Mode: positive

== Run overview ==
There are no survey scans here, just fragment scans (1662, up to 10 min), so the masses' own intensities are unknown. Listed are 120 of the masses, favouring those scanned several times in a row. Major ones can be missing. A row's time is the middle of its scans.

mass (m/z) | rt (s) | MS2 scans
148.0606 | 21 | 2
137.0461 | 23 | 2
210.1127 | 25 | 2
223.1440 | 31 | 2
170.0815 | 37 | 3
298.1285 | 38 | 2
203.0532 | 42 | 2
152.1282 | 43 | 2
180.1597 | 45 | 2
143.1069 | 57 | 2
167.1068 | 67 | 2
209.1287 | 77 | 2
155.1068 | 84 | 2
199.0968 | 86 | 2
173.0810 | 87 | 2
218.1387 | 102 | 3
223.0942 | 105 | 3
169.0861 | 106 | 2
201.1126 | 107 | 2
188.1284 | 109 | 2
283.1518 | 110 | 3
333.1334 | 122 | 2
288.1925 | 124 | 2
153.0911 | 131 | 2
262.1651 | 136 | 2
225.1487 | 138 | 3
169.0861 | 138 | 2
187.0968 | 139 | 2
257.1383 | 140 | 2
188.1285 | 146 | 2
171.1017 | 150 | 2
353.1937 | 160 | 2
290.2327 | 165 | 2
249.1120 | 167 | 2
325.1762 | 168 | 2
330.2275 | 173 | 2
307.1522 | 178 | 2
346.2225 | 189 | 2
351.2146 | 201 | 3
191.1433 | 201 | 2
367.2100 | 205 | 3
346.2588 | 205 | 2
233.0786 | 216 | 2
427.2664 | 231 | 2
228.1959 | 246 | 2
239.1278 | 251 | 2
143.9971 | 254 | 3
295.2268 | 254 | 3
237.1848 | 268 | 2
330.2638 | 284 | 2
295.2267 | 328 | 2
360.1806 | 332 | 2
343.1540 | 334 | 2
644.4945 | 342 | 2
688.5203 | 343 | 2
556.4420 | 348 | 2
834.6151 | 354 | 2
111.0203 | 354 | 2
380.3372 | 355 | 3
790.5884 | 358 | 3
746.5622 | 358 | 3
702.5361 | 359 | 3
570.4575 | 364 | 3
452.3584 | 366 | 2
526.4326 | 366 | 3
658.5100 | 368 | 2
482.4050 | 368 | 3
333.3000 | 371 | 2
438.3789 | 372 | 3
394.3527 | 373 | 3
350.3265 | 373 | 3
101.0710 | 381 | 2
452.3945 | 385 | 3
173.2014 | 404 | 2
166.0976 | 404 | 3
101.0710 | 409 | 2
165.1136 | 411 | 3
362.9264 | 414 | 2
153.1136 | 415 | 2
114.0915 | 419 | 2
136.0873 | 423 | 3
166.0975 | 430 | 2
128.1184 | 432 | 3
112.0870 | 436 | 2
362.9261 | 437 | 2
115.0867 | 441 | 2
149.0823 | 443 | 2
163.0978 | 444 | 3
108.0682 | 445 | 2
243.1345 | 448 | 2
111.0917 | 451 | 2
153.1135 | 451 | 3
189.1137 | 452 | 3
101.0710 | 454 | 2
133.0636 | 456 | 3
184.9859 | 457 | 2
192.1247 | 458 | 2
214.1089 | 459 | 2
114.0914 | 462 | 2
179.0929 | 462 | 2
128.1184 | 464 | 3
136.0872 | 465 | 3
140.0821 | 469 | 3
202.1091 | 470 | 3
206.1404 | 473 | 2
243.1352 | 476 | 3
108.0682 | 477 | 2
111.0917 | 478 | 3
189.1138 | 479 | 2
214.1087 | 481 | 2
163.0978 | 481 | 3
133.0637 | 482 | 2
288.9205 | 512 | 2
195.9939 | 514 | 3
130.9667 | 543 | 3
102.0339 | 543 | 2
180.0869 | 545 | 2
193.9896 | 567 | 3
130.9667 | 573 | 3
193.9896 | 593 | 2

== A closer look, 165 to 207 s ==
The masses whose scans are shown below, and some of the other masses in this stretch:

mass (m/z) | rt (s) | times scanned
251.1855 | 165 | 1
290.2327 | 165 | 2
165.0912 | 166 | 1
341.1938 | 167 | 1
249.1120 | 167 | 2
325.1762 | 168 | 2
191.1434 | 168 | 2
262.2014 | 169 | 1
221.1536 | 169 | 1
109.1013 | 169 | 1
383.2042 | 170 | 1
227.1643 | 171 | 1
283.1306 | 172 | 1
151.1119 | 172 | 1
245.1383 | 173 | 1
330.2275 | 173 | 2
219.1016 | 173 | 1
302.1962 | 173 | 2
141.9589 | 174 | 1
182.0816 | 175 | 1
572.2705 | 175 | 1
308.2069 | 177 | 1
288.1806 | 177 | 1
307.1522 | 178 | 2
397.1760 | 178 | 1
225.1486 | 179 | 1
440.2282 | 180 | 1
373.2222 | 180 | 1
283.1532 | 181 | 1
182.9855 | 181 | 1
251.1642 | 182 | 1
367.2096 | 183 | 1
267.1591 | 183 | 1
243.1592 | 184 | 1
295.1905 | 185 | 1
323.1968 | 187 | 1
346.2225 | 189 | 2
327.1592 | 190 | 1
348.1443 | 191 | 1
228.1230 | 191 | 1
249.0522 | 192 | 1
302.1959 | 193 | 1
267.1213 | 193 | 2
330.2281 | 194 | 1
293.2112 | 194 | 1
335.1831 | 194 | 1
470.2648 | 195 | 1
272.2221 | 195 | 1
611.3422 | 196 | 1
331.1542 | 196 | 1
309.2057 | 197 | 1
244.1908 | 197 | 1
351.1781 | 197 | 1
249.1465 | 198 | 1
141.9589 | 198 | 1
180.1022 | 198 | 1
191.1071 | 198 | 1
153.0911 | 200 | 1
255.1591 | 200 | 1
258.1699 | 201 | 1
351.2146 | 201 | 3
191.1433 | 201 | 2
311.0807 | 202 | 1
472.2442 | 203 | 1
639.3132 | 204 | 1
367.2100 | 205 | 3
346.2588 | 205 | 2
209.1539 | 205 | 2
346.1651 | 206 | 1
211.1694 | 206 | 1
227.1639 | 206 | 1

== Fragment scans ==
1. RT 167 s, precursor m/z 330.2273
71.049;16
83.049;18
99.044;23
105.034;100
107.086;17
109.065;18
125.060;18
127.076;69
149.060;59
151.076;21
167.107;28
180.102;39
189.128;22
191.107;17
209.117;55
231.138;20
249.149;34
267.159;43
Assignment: Ion formula probably C17H32NO5+. Confidence 0.68.
Possible structures for C17H28O5 [M+NH4]+ (probability): Arteether, CCOC1OC2OC3(C)CCC4C(C)CCC(C1C)C24OO3 (10%); CCOC1OC(OC(C)=O)C23OCCC2C(C)CCC3C1C (3%); not listed (87%)
Peak formulas, by exact mass: 267.159 = C15H23O4+; 249.149 = C15H21O3+; 231.138 = C15H19O2+; 180.102 = C10H14NO2+; 167.107 = C10H15O2+ (C7H17NO3 lost); 151.076 = C9H11O2+; 149.060 = C9H9O2+; 127.076 = C7H11O2+; 125.060 = C7H9O2+; 109.065 = C7H9O+; 107.086 = C8H11+; 105.034 = C7H5O+; 99.044 = C5H7O2+; 83.049 = C5H7O+; 71.049 = C4H7O+

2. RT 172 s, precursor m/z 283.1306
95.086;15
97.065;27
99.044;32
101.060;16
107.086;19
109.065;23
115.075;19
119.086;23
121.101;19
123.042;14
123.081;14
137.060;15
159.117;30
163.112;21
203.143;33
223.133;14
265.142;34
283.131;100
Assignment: Ion C13H24KO4+, likely [M+K]+ of C13H24O4; structure open. Another ion of the same compound would help confirm this. Confidence 0.79.
Peak formulas, by exact mass: 283.131 = precursor; 163.112 = C11H15O+; 159.117 = C12H15+; 137.060 = C8H9O2+; 123.081 = C8H11O+; 121.101 = C9H13+; 119.086 = C9H11+; 115.075 = C6H11O2+ (C7H13KO2 lost); 109.065 = C7H9O+; 107.086 = C8H11+; 101.060 = C5H9O2+ (C8H15KO2 lost); 99.044 = C5H7O2+ (C8H17KO2 lost); 97.065 = C6H9O+ (C7H15KO3 lost); 95.086 = C7H11+ (C6H13KO4 lost)

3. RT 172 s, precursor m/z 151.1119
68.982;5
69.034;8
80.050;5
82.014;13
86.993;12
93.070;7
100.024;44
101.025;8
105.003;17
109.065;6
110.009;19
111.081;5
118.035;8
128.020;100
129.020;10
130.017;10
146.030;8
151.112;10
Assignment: The ion is C10H15O+. Much of the strong signal is not assigned to this ion.

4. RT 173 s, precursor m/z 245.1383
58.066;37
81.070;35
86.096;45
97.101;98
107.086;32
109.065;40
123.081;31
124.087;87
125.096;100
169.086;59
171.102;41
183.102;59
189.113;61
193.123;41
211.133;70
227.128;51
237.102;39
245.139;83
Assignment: Losses from the precursor: H2O to 227.128. Small ions: 171.102 C9H15O3+, 125.096 C8H13O+, 124.087 C6H10N3+, 123.081 C8H11O+, 109.065 C7H9O+, 107.086 C8H11+, 97.101 C7H13+, 86.096 C5H12N+, 81.070 C6H9+, 58.066 C3H8N+. Often a marker: 86.096 (leucine or isoleucine immonium); isomers are possible.

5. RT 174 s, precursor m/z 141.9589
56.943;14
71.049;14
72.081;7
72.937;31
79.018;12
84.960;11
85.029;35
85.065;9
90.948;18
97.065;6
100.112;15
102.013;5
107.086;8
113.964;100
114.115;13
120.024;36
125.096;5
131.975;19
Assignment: Likely inorganic or metal-containing ion. Confidence 0.80.

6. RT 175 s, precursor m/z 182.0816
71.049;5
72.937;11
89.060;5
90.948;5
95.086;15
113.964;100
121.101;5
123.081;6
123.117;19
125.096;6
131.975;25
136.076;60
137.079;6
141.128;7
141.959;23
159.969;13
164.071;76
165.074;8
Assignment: Ion C9H12NO3+, likely [M+H]+ of C9H11NO3; structure open. Much of the strong signal is not assigned to this ion.

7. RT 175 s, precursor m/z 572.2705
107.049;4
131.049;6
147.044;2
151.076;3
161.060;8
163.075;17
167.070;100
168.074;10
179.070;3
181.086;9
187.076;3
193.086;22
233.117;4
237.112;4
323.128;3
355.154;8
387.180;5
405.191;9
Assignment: [M+NH4]+ of C27H38O12; a weak lead is Ssioriside, COc1cc(CC(CO)C(COC2OCC(O)C(O)C2O)Cc2cc(OC)c(O)c(OC)c2)cc(OC)c1O or something close to it. Confidence 0.69. Class: Lignan glycosides.
Peak formulas, by exact mass: 405.191 = C22H29O7+ (C5H13NO5 lost); 193.086 = C11H13O3+; 181.086 = C10H13O3+; 167.070 = C9H11O3+; 163.075 = C10H11O2+; 161.060 = C10H9O2+; 131.049 = C9H7O+

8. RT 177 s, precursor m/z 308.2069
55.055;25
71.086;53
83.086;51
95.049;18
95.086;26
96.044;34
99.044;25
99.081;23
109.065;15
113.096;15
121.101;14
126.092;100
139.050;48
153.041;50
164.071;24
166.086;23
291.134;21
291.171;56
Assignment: Ion formula probably C14H30NO6+. This scan alone may not settle the call. Confidence 0.78.
Peak formulas, by exact mass: 166.086 = C9H12NO2+; 164.071 = C9H10NO2+; 126.092 = C7H12NO+; 121.101 = C9H13+; 113.096 = C7H13O+ (C7H17NO5 lost); 109.065 = C7H9O+; 99.081 = C6H11O+; 99.044 = C5H7O2+; 96.044 = C5H6NO+; 95.086 = C7H11+; 95.049 = C6H7O+; 83.086 = C6H11+; 71.086 = C5H11+; 55.055 = C4H7+

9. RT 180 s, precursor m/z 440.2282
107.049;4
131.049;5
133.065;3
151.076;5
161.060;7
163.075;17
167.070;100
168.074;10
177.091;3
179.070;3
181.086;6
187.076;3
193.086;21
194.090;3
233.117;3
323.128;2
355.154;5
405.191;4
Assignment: [M+NH4]+ of C22H30O8; best candidate, uncertain: 5,5'-Dimethoxysecoisolariciresinol, COc1cc(CC(CO)C(CO)Cc2cc(OC)c(O)c(OC)c2)cc(OC)c1O. Confidence 0.53. Class: Dibenzylbutane lignans.
Possible structures for C22H30O8 [M+NH4]+ (probability): 5,5'-Dimethoxysecoisolariciresinol, COc1cc(CC(CO)C(CO)Cc2cc(OC)c(O)c(OC)c2)cc(OC)c1O (53%); not listed (47%)
Peak formulas, by exact mass: 405.191 = C22H29O7+ (H2O + NH3 lost); 355.154 = C21H23O5+; 193.086 = C11H13O3+; 181.086 = C10H13O3+; 167.070 = C9H11O3+; 163.075 = C10H11O2+; 161.060 = C10H9O2+; 151.076 = C9H11O2+; 131.049 = C9H7O+; 107.049 = C7H7O+

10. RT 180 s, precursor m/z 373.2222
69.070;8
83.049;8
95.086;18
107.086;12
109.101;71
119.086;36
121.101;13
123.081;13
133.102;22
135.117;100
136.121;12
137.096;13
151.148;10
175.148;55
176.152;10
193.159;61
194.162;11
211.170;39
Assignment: Ion C19H33O7+, likely [M+H]+ of C19H32O7; structure open. Confidence 0.98. Class: Fatty Acyls.
Possible structures for C19H32O7 [M+H]+ (probability): CC1=CC(=O)CC(C)(C)C1CCC(C)OC1OC(CO)C(O)C(O)C1O (12%); not listed (88%)
Peak formulas, by exact mass: 211.170 = C13H23O2+ (C6H10O5 lost); 193.159 = C13H21O+ (C6H12O6 lost); 175.148 = C13H19+ (C6H14O7 lost); 151.148 = C11H19+; 137.096 = C9H13O+; 135.117 = C10H15+; 133.102 = C10H13+; 123.081 = C8H11O+; 121.101 = C9H13+; 119.086 = C9H11+; 109.101 = C8H13+; 107.086 = C8H11+; 95.086 = C7H11+; 83.049 = C5H7O+; 69.070 = C5H9+

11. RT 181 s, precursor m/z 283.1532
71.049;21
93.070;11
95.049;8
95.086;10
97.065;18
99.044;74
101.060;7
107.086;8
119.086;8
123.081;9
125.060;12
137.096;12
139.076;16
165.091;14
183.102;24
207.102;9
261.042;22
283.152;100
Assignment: Losses from the precursor: C6H10O4 to 137.096. Small ions: 139.076 C8H11O2+, 137.096 C9H13O+, 125.060 C7H9O2+, 123.081 C8H11O+, 119.086 C9H11+, 107.086 C8H11+, 101.060 C5H9O2+, 99.044 C5H7O2+, 97.065 C6H9O+, 95.086 C7H11+, 95.049 C6H7O+, 93.070 C7H9+, 71.049 C4H7O+.

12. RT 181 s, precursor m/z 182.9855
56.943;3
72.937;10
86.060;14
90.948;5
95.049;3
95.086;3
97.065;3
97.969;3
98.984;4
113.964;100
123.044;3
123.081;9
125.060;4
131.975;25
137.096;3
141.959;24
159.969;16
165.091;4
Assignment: Likely inorganic or metal-containing ion. Confidence 0.80.

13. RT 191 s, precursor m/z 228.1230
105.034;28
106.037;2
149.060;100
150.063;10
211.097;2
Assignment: Likely 2-(2-Hydroxyethoxy)ethyl benzoate, O=C(OCCOCCO)c1ccccc1 (C11H14O4, [M+NH4]+). Confidence 0.82. Class: Benzene and substituted derivatives.
Possible structures for C11H14O4 [M+NH4]+ (probability): 2-(2-Hydroxyethoxy)ethyl benzoate, O=C(OCCOCCO)c1ccccc1 (82%); not listed (18%)
Peak formulas, by exact mass: 149.060 = C9H9O2+; 105.034 = C7H5O+ benzoyl

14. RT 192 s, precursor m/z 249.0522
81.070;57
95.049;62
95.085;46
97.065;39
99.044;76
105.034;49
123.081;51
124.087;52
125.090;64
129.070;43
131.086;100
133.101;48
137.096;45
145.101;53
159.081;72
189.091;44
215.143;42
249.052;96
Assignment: Comes out with scan 13, and together they fit one molecule, C11H14O4, as [M+NH4]+ there and [M+K]+ here. So this ion is probably C11H14KO4+.
Peak formulas, by exact mass: 249.052 = precursor; 159.081 = C11H11O+; 137.096 = C9H13O+ (C2HKO3 lost); 131.086 = C10H11+ (CH3KO4 lost); 129.070 = C10H9+; 123.081 = C8H11O+ (C3H3KO3 lost); 105.034 = C7H5O+ (C4H9KO3 lost); 99.044 = C5H7O2+ (C6H7KO2 lost); 97.065 = C6H9O+ (C5H5KO3 lost); 95.085 = C7H11+ (C4H3KO4 lost); 95.049 = C6H7O+ (C5H7KO3 lost); 81.070 = C6H9+ (C5H5KO4 lost)

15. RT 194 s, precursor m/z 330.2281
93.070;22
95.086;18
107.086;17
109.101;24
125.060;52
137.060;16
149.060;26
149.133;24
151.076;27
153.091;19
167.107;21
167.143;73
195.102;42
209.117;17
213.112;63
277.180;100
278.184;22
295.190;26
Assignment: Ion C17H32NO5+, likely [M+NH4]+ of C17H28O5; structure open. Confidence 0.88.
Peak formulas, by exact mass: 295.190 = C17H27O4+ (H2O + NH3 lost); 277.180 = C17H25O3+ (2 H2O + NH3 lost); 213.112 = C11H17O4+ (C6H15NO lost); 167.143 = C11H19O+ (C6H13NO4 lost); 167.107 = C10H15O2+ (C7H17NO3 lost); 153.091 = C9H13O2+ (C8H19NO3 lost); 151.076 = C9H11O2+; 149.133 = C11H17+ (C6H15NO5 lost); 149.060 = C9H9O2+; 137.060 = C8H9O2+; 125.060 = C7H9O2+; 109.101 = C8H13+; 107.086 = C8H11+; 95.086 = C7H11+; 93.070 = C7H9+

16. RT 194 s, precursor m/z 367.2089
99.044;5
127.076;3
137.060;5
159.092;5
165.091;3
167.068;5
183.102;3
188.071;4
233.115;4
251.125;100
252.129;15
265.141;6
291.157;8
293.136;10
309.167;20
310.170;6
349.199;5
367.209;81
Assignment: Ion C18H32NaO6+, likely [M+Na]+ of C18H32O6; structure open. Confidence 0.84.
Peak formulas, by exact mass: 367.209 = precursor; 349.199 = C18H30NaO5+ (H2O lost); 309.167 = C15H26NaO5+ (C3H6O lost); 293.136 = C14H22NaO5+ (C4H10O lost); 291.157 = C15H24NaO4+ (C3H8O2 lost); 265.141 = C13H22NaO4+ (C5H10O2 lost); 251.125 = C12H20NaO4+ (C6H12O2 lost); 167.068 = C7H12NaO3+; 137.060 = C8H9O2+; 99.044 = C5H7O2+

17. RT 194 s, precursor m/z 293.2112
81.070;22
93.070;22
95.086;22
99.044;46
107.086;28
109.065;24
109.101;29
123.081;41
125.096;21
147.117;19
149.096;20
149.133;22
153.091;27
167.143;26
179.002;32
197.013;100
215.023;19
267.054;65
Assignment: Ion formula probably C18H29O3+. Confidence 0.63.
Peak formulas, by exact mass: 167.143 = C11H19O+ (C7H10O2 lost); 153.091 = C9H13O2+ (C9H16O lost); 149.133 = C11H17+ (C7H12O3 lost); 149.096 = C10H13O+ (C8H16O2 lost); 147.117 = C11H15+ (C7H14O3 lost); 125.096 = C8H13O+ (C10H16O2 lost); 123.081 = C8H11O+ (C10H18O2 lost); 109.101 = C8H13+ (C10H16O3 lost); 109.065 = C7H9O+ (C11H20O2 lost); 107.086 = C8H11+ (C10H18O3 lost); 99.044 = C5H7O2+ (C13H22O lost); 95.086 = C7H11+ (C11H18O3 lost); 93.070 = C7H9+; 81.070 = C6H9+

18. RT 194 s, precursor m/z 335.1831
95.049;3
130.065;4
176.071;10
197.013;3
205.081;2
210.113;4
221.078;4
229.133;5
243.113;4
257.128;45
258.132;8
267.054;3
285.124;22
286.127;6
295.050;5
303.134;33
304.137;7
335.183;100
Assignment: Elutes with scan 15, and together they fit one molecule, C17H28O5, as [M+NH4]+ there and [M+Na]+ here. The ion is then C17H28NaO5+.

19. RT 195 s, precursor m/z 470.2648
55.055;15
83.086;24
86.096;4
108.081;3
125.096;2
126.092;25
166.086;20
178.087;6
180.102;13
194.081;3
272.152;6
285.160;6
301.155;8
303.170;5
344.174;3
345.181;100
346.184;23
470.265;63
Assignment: Ion formula probably C26H36N3O5+. Possibly formed in the source. Confidence 0.88.
Peak formulas, by exact mass: 470.265 = precursor; 345.181 = C19H25N2O4+ (C7H11NO lost); 303.170 = C17H23N2O3+ (C9H13NO2 lost); 301.155 = C17H21N2O3+ (C9H15NO2 lost); 285.160 = C17H21N2O2+ (C9H15NO3 lost); 180.102 = C10H14NO2+; 178.087 = C10H12NO2+; 166.086 = C9H12NO2+; 126.092 = C7H12NO+; 83.086 = C6H11+; 55.055 = C4H7+

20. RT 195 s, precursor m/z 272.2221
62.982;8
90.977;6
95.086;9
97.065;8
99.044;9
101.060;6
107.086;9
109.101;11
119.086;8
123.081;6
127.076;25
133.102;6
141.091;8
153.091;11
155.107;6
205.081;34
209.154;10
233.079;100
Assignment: The ion is C15H30NO3+. This scan alone may not settle the call. Much of the strong signal is not assigned to this ion.

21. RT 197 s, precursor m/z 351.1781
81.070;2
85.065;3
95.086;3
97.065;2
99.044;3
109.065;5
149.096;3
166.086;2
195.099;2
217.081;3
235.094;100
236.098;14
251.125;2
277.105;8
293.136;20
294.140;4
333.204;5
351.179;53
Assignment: Ion C17H28NaO6+, likely [M+Na]+ of C17H28O6; structure open. Confidence 0.87.
Peak formulas, by exact mass: 351.179 = precursor; 293.136 = C14H22NaO5+ (C3H6O lost); 277.105 = C13H18NaO5+ (C4H10O lost); 235.094 = C11H16NaO4+ (C6H12O2 lost); 109.065 = C7H9O+

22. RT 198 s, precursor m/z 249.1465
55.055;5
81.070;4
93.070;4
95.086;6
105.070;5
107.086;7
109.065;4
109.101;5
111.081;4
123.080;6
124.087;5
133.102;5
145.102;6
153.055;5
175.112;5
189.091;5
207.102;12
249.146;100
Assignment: Small ions: 124.087 C6H10N3+, 123.080 C8H11O+, 111.081 C7H11O+, 109.101 C8H13+, 109.065 C7H9O+, 107.086 C8H11+, 95.086 C7H11+, 93.070 C7H9+, 81.070 C6H9+, 55.055 C4H7+.

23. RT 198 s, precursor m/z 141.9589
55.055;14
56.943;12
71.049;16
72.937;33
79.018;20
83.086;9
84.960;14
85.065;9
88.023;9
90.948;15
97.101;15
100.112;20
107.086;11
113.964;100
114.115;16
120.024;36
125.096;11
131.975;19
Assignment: Probably not a sample metabolite as such: iron adduct ion, FeC3H4NO2+. Confidence 0.97.

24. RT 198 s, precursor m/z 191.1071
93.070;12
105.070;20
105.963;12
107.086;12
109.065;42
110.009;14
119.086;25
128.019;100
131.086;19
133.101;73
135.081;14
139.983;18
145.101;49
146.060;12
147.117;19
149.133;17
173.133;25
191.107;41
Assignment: The ion is C12H15O2+. Confidence 1.00.
Peak formulas, by exact mass: 191.107 = precursor; 147.117 = C11H15+ (CO2 lost); 145.101 = C11H13+ (CH2O2 lost); 135.081 = C9H11O+ (C3H4O lost); 133.101 = C10H13+ (C2H2O2 lost); 131.086 = C10H11+ (C2H4O2 lost); 119.086 = C9H11+ (C3H4O2 lost); 109.065 = C7H9O+ (C5H6O lost); 107.086 = C8H11+ (C4H4O2 lost); 105.070 = C8H9+ (C4H6O2 lost); 93.070 = C7H9+ (C5H6O2 lost)

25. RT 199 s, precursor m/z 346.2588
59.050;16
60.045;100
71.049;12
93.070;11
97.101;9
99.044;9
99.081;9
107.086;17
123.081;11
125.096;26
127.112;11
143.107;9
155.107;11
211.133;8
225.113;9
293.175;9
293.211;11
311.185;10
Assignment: Ion formula probably C18H36NO5+. This scan alone may not settle the call. Confidence 0.81.
Peak formulas, by exact mass: 293.211 = C18H29O3+ (2 H2O + NH3 lost); 155.107 = C9H15O2+ (C9H21NO3 lost); 143.107 = C8H15O2+; 127.112 = C8H15O+; 125.096 = C8H13O+; 123.081 = C8H11O+; 107.086 = C8H11+; 99.081 = C6H11O+; 99.044 = C5H7O2+; 97.101 = C7H13+; 93.070 = C7H9+; 71.049 = C4H7O+; 60.045 = C2H6NO+; 59.050 = C3H7O+

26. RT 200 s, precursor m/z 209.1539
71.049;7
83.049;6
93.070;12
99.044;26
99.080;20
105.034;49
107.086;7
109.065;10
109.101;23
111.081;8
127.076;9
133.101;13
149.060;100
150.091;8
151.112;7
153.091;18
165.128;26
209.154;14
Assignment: Ion C13H21O2+, likely [M+H]+ of C13H20O2; structure open. Confidence 0.89.
Peak formulas, by exact mass: 209.154 = precursor; 165.128 = C11H17O+ (C2H4O lost); 153.091 = C9H13O2+ (C4H8 lost); 151.112 = C10H15O+ (C3H6O lost); 133.101 = C10H13+ (C3H8O2 lost); 127.076 = C7H11O2+ (C6H10 lost); 111.081 = C7H11O+ (C6H10O lost); 109.101 = C8H13+ (C5H8O2 lost); 109.065 = C7H9O+ (C6H12O lost); 107.086 = C8H11+ (C5H10O2 lost); 105.034 = C7H5O+; 99.080 = C6H11O+ (C7H10O lost); 99.044 = C5H7O2+ (C8H14 lost); 93.070 = C7H9+ (C6H12O2 lost); 83.049 = C5H7O+ (C8H14O lost); 71.049 = C4H7O+ (C9H14O lost)

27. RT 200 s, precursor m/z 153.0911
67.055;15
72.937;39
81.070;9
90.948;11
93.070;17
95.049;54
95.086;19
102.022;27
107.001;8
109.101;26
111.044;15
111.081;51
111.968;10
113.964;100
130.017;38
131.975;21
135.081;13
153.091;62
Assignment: Ion C9H13O2+, likely [M+H]+ of C9H12O2; structure open.

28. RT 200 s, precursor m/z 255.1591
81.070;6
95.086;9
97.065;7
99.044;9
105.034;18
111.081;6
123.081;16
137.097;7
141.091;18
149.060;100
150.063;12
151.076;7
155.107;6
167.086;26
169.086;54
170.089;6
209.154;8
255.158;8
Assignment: Ion C14H23O4+, likely [M+H]+ of C14H22O4; structure open. Confidence 0.91.
Peak formulas, by exact mass: 255.158 = precursor; 209.154 = C13H21O2+ (CH2O2 lost); 169.086 = C9H13O3+ (C5H10O lost); 167.086 = C13H11+; 155.107 = C9H15O2+ (C5H8O2 lost); 151.076 = C9H11O2+ (C5H12O2 lost); 141.091 = C8H13O2+ (C6H10O2 lost); 137.097 = C9H13O+ (C5H10O3 lost); 123.081 = C8H11O+ (C6H12O3 lost); 111.081 = C7H11O+ (C7H12O3 lost); 105.034 = C7H5O+; 99.044 = C5H7O2+ (C9H16O2 lost); 97.065 = C6H9O+ (C8H14O3 lost); 95.086 = C7H11+ (C7H12O4 lost); 81.070 = C6H9+ (C8H14O4 lost)

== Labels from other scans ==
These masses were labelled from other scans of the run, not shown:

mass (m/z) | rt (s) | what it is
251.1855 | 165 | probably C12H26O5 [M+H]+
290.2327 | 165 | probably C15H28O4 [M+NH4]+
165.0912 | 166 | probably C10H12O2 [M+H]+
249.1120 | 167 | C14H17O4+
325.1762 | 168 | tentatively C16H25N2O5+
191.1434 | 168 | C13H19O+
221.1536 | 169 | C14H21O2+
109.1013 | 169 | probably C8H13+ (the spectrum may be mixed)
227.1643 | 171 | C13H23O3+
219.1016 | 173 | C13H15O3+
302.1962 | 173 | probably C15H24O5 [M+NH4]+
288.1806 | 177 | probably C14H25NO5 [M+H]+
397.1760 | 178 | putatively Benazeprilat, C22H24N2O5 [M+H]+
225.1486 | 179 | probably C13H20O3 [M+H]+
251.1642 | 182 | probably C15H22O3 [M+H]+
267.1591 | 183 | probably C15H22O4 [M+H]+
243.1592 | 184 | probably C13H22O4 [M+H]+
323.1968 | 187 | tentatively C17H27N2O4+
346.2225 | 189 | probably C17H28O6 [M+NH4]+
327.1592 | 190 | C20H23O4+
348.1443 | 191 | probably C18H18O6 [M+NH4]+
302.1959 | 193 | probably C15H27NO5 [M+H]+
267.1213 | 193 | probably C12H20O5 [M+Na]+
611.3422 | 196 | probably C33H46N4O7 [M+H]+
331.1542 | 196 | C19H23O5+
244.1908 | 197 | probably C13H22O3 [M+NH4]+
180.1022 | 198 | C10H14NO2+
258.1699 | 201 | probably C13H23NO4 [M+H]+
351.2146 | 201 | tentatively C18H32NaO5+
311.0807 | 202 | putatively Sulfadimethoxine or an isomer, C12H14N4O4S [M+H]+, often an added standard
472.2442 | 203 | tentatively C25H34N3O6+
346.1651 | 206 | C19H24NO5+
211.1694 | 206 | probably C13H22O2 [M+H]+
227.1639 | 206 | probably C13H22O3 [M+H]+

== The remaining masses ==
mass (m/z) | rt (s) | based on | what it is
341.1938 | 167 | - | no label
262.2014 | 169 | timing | probably [M+NH4]+ of the molecule that gives 283.1306 (C13H24O4)
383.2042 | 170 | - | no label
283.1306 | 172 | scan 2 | probably C13H24O4 [M+K]+
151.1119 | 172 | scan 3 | probably C10H15O+ (the spectrum may be mixed)
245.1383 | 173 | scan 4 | no label
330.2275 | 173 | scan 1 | tentatively C17H32NO5+
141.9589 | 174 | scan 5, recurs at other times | probably an inorganic or metal-containing ion (perhaps background, or a peak's tail)
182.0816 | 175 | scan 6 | probably C9H11NO3 [M+H]+ (the spectrum may be mixed)
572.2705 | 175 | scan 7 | tentatively Ssioriside or an isomer, C27H38O12 [M+NH4]+
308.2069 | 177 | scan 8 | tentatively C14H30NO6+
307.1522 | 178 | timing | probably [M+Na]+ of the molecule that gives 302.1962 (C15H24O5)
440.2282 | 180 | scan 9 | tentatively 5,5'-Dimethoxysecoisolariciresinol, C22H30O8 [M+NH4]+
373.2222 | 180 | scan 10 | probably C19H32O7 [M+H]+
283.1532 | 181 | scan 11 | no label
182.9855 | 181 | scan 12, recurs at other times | probably an inorganic or metal-containing ion (perhaps background, or a peak's tail)
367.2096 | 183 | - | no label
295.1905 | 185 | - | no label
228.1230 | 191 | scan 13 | likely 2-(2-Hydroxyethoxy)ethyl benzoate, C11H14O4 [M+NH4]+, usually a lab contaminant
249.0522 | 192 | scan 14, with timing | probably [M+K]+ of the molecule that gives 228.1230 (likely 2-(2-Hydroxyethoxy)ethyl benzoate), usually a lab contaminant
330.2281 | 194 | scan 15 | probably C17H28O5 [M+NH4]+
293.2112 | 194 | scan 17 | tentatively C18H29O3+
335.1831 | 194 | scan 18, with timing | probably [M+Na]+ of the molecule that gives 330.2281 (C17H28O5)
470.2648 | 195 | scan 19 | tentatively C26H36N3O5+
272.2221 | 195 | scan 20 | probably C15H30NO3+ (the spectrum may be mixed)
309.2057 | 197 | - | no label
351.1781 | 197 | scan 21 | probably C17H28O6 [M+Na]+
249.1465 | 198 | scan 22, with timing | probably [M+Na]+ of the molecule that gives 244.1908 (C13H22O3)
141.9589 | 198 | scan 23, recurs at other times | probably an iron adduct ion (perhaps background, or a peak's tail)
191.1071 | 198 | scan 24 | C12H15O2+
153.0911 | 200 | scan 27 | probably C9H12O2 [M+H]+
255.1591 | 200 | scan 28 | probably C14H22O4 [M+H]+
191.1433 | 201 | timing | probably [M+H-2H2O]+ of the molecule that gives 227.1639 (C13H22O3)
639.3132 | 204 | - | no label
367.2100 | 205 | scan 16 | probably C18H32O6 [M+Na]+
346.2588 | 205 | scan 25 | tentatively C18H36NO5+
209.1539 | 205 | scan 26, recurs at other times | probably C13H20O2 [M+H]+ (perhaps background, or a peak's tail)

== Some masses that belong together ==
- At 172 s, 2 masses probably come from one molecule, C13H24O4: 283.1306 [M+K]+ and 262.2014 [M+NH4]+.
- At 173 s, 2 masses probably come from one molecule, C15H24O5: 302.1962 [M+NH4]+ and 307.1522 [M+Na]+.
- At 191 s, 2 masses probably come from one molecule, likely 2-(2-Hydroxyethoxy)ethyl benzoate (C11H14O4), usually a lab contaminant: 228.1230 [M+NH4]+ and 249.0522 [M+K]+.
- At 194 s, 2 masses probably come from one molecule, C17H28O5: 330.2281 [M+NH4]+ and 335.1831 [M+Na]+.
- At 197 s, 2 masses probably come from one molecule, C13H22O3: 244.1908 [M+NH4]+ and 249.1465 [M+Na]+.
- At 206 s, 2 masses probably come from one molecule, C13H22O3: 227.1639 [M+H]+ and 191.1433 [M+H-2H2O]+.